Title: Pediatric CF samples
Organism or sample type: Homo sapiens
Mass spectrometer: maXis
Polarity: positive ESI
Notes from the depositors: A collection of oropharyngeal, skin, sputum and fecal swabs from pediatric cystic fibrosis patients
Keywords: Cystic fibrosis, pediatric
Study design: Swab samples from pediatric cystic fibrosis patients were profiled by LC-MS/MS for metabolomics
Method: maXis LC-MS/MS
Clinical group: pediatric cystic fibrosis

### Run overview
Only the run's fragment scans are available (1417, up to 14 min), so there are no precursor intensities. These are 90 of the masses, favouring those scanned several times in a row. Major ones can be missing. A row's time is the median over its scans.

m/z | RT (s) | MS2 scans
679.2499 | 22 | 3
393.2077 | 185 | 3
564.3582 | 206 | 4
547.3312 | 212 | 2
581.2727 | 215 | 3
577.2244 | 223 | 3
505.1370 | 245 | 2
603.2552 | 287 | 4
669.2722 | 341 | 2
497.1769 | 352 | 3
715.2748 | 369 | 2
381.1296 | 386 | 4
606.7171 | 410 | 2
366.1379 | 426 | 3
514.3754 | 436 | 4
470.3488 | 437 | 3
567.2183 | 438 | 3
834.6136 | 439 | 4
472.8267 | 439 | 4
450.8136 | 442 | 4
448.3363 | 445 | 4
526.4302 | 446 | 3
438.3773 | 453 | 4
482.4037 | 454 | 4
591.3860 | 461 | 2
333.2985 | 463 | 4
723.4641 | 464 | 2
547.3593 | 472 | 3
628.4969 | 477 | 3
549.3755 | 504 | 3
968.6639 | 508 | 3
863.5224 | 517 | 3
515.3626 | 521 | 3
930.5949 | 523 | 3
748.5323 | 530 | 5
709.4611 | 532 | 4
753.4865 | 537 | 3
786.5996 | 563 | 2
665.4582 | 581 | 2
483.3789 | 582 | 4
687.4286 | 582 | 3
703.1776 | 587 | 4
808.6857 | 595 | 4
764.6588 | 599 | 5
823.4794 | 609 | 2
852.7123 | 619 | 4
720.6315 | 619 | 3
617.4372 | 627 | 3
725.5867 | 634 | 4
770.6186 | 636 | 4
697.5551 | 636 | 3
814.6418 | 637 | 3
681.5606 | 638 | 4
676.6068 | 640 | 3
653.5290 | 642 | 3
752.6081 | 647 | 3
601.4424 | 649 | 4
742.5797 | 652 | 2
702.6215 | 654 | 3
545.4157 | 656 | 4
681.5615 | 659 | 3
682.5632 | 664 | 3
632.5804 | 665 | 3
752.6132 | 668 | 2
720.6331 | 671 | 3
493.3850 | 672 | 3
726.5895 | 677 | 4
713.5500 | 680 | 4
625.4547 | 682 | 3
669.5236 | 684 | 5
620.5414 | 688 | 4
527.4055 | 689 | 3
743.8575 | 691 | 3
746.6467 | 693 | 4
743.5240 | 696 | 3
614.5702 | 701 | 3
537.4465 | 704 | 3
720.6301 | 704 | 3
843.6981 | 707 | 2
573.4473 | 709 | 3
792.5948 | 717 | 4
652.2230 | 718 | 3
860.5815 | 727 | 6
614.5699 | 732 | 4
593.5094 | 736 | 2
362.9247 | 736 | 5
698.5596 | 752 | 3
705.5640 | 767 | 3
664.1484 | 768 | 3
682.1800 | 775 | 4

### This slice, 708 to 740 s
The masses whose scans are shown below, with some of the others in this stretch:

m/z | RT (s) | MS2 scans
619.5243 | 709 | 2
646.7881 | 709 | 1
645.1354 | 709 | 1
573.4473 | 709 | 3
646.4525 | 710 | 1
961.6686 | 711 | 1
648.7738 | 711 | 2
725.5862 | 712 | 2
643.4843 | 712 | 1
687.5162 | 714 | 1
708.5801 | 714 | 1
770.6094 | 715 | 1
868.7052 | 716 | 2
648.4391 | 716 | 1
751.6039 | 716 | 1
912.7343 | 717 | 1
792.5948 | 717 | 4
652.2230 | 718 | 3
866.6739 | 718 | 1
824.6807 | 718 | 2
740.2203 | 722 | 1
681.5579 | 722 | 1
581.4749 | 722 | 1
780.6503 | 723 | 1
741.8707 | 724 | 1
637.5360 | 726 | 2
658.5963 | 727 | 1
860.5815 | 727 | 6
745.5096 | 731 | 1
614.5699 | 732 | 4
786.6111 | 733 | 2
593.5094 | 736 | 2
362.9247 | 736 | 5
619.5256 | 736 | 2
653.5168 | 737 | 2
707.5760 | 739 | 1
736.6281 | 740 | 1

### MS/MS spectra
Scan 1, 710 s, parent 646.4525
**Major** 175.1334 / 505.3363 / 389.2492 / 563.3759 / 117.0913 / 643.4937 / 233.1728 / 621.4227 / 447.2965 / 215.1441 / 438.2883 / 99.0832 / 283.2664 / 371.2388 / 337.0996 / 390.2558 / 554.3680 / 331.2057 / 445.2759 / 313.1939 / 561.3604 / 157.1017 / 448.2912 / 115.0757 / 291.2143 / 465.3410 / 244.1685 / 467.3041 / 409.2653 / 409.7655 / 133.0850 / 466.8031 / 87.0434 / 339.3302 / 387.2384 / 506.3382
Fragments with one fitting formula: 117.0913 C6H13O2+, 115.0757 C6H11O2+, 87.0434 C4H7O2+.

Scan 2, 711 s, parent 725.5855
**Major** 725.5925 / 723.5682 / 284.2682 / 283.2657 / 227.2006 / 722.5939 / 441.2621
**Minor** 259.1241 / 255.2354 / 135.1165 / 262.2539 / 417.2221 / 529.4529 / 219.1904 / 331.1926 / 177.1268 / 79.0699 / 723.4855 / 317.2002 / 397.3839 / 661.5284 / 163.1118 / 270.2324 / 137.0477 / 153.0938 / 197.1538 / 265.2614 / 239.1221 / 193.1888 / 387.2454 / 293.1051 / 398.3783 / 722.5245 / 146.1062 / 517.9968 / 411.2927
Fragments with one fitting formula: 163.1118 C11H15O+, 135.1165 C10H15+.

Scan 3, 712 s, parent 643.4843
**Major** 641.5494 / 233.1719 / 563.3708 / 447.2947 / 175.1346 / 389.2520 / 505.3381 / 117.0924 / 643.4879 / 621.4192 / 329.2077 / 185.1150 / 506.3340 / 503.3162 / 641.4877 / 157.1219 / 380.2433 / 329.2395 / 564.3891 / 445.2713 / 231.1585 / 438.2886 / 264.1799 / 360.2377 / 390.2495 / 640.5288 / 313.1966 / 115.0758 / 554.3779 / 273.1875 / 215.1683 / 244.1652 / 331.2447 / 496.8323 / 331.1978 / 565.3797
Fragments with one fitting formula: 157.1219 C9H17O2+, 115.0758 C6H11O2+.

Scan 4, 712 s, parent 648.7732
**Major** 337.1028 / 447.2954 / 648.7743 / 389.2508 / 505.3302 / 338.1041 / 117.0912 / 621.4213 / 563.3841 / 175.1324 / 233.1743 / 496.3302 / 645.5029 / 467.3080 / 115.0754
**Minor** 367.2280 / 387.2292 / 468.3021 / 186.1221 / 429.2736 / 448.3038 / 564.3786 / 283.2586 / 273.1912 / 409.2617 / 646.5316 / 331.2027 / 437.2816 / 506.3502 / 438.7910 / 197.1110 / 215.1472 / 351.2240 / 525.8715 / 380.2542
Fragments with one fitting formula: 117.0912 C6H13O2+, 115.0754 C6H11O2+.

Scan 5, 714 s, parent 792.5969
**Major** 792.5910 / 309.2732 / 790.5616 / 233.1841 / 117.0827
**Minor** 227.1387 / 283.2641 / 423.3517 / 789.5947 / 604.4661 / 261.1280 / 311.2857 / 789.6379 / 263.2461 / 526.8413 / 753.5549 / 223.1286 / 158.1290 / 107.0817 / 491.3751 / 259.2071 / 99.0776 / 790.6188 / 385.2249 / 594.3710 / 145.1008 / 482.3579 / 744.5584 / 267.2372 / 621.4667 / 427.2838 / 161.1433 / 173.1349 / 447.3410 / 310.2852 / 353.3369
Composition C44H83NNaO9+; not identified further. This ion alone may not settle the call.

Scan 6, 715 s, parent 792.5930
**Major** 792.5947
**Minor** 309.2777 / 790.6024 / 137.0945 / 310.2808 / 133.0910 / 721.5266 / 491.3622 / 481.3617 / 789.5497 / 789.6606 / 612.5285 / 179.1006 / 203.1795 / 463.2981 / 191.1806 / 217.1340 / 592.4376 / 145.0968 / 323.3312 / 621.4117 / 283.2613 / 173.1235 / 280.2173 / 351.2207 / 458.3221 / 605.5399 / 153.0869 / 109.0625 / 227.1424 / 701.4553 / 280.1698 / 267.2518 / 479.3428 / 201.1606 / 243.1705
Composition C44H83NNaO9+; not identified further. This ion alone may not settle the call.

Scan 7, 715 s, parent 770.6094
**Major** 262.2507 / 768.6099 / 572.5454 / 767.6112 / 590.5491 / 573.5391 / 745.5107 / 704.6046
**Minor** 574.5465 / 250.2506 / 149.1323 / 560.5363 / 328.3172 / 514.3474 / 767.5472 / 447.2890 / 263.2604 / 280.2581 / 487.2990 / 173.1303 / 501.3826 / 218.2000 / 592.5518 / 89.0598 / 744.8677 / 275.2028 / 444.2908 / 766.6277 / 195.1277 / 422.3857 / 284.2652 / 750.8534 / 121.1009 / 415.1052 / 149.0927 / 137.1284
Composition C44H84NO9+; not identified further.

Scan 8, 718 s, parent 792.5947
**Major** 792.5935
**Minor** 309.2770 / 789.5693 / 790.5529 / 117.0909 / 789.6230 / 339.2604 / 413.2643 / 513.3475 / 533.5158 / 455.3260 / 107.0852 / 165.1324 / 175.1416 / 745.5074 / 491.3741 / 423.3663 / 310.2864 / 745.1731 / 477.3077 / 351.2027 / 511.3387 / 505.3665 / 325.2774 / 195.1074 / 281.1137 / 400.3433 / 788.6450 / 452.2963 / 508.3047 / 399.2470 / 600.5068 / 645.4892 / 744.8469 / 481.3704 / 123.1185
Composition C44H83NNaO9+; not identified further. This ion alone may not settle the call.

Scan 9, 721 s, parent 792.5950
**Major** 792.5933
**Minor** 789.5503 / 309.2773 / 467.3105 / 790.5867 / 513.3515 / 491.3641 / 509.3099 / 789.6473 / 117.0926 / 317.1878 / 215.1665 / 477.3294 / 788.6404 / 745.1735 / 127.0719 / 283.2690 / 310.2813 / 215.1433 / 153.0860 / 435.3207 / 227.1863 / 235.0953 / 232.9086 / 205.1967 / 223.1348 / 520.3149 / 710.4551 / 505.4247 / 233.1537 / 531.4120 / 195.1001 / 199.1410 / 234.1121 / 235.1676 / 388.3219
Composition C44H83NNaO9+; not identified further. This ion alone may not settle the call.

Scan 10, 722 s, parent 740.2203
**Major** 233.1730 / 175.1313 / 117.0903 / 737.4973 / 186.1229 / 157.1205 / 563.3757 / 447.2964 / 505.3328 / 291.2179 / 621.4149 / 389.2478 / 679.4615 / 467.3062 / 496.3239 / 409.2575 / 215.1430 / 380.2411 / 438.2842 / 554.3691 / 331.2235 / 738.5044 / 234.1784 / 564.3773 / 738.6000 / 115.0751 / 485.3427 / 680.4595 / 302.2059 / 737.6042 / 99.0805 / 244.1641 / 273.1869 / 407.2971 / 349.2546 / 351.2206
Fragments with one fitting formula: 115.0751 C6H11O2+, 99.0805 C6H11O+.

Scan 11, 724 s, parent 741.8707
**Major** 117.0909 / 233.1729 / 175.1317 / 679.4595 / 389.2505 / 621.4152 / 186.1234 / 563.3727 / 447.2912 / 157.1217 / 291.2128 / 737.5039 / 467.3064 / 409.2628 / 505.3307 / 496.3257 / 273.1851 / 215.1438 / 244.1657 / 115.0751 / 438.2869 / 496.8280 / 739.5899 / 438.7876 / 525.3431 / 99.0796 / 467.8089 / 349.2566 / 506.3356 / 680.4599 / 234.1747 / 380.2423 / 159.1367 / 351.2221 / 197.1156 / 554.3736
Fragments with one fitting formula: 117.0909 C6H13O2+, 115.0751 C6H11O2+.

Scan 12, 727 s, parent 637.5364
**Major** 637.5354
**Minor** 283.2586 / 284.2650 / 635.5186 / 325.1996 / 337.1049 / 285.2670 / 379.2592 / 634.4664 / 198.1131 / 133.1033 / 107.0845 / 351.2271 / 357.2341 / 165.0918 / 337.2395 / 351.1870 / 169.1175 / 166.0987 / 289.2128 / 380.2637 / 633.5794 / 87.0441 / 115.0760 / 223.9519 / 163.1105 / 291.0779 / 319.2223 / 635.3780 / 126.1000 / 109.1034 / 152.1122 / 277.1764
Tentative composition C39H73O6+. This scan alone may not settle the call.

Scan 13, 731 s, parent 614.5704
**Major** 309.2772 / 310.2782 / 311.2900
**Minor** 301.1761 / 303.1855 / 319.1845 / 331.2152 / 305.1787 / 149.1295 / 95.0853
C37H76NO5+; most likely C37H72O5 as [M+NH4]+. No structure assigned. Estimated probability 0.82.
Annotated peaks: m/z 309.2772 C20H37O2+

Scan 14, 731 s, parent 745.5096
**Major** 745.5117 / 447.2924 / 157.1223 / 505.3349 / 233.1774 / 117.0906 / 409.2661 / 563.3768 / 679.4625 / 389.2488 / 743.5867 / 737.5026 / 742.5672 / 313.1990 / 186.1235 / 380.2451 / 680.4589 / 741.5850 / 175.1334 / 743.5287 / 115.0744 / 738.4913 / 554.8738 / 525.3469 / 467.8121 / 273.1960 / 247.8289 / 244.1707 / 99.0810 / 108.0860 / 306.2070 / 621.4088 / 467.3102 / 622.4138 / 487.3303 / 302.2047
Fragments with one fitting formula: 157.1223 C9H17O2+, 117.0906 C6H13O2+, 99.0810 C6H11O+.

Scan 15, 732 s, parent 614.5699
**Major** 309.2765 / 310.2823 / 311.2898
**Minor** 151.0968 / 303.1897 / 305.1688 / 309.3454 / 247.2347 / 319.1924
C37H76NO5+; most likely C37H72O5 as [M+NH4]+. No structure assigned. Estimated probability 0.81.
Annotated peaks: m/z 309.2765 C20H37O2+ | m/z 151.0968 C6H15O4+

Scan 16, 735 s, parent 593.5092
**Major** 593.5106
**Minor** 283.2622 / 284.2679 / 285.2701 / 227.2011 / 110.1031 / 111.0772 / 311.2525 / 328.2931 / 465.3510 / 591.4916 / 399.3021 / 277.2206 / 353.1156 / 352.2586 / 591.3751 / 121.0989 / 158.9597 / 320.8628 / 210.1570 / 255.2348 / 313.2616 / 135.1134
C35H70NaO5+; most likely C35H70O5 as [M+Na]+. No structure assigned. This ion alone may not settle the call. Estimated probability 0.77.
Annotated peaks: m/z 593.5106 C35H70NaO5+ (precursor) | m/z 283.2622 C18H35O2+ | m/z 227.2011 C14H27O2+ | m/z 111.0772 C5H12NaO+

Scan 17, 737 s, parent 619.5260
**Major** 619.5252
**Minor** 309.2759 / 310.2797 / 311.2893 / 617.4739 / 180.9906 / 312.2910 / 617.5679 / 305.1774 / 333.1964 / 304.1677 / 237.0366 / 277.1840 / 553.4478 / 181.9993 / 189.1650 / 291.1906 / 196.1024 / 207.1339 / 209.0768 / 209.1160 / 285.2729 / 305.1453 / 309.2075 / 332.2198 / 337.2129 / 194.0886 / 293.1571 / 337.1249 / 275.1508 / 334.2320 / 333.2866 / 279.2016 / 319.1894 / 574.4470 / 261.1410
Appears at about the same time as scan 13, and the two masses fit one molecule, C37H72O5, as [M+NH4]+ there and [M+Na]+ here. That would make the ion C37H72NaO5+.

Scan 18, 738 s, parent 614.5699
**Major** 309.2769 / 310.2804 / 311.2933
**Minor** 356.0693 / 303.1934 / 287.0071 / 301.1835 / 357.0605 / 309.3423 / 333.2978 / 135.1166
C37H76NO5+; most likely C37H72O5 as [M+NH4]+. No structure assigned. Estimated probability 0.81.
Annotated peaks: m/z 311.2933 C20H39O2+ | m/z 309.2769 C20H37O2+

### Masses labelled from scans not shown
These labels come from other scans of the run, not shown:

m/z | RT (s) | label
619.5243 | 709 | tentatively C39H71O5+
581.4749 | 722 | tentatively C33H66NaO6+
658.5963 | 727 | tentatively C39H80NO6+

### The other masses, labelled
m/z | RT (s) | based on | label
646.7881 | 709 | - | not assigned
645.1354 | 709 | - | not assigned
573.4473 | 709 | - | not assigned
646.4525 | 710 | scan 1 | not assigned
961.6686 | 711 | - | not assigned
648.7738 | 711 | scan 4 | not assigned
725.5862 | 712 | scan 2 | not assigned
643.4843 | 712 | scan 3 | not assigned
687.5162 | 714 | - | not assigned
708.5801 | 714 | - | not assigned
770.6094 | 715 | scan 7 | probably C44H84NO9+
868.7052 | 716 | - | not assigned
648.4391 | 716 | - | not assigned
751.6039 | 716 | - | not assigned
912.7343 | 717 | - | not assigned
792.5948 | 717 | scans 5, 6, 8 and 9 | probably C44H83NNaO9+
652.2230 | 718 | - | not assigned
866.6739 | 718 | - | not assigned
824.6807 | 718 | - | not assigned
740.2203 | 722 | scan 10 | not assigned
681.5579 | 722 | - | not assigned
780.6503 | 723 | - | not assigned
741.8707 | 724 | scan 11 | not assigned
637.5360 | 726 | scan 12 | tentatively C39H73O6+
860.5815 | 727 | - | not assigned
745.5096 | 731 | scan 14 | not assigned
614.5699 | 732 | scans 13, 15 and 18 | probably C37H72O5 [M+NH4]+
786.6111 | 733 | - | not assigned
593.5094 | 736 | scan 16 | probably C35H70O5 [M+Na]+
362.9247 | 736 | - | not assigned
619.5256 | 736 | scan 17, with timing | probably [M+Na]+ of the molecule that gives 614.5699 (C37H72O5)
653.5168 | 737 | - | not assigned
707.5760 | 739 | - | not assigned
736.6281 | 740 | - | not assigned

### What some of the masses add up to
- At 732 s, 2 masses probably come from one molecule, C37H72O5: 614.5699 [M+NH4]+ and 619.5256 [M+Na]+.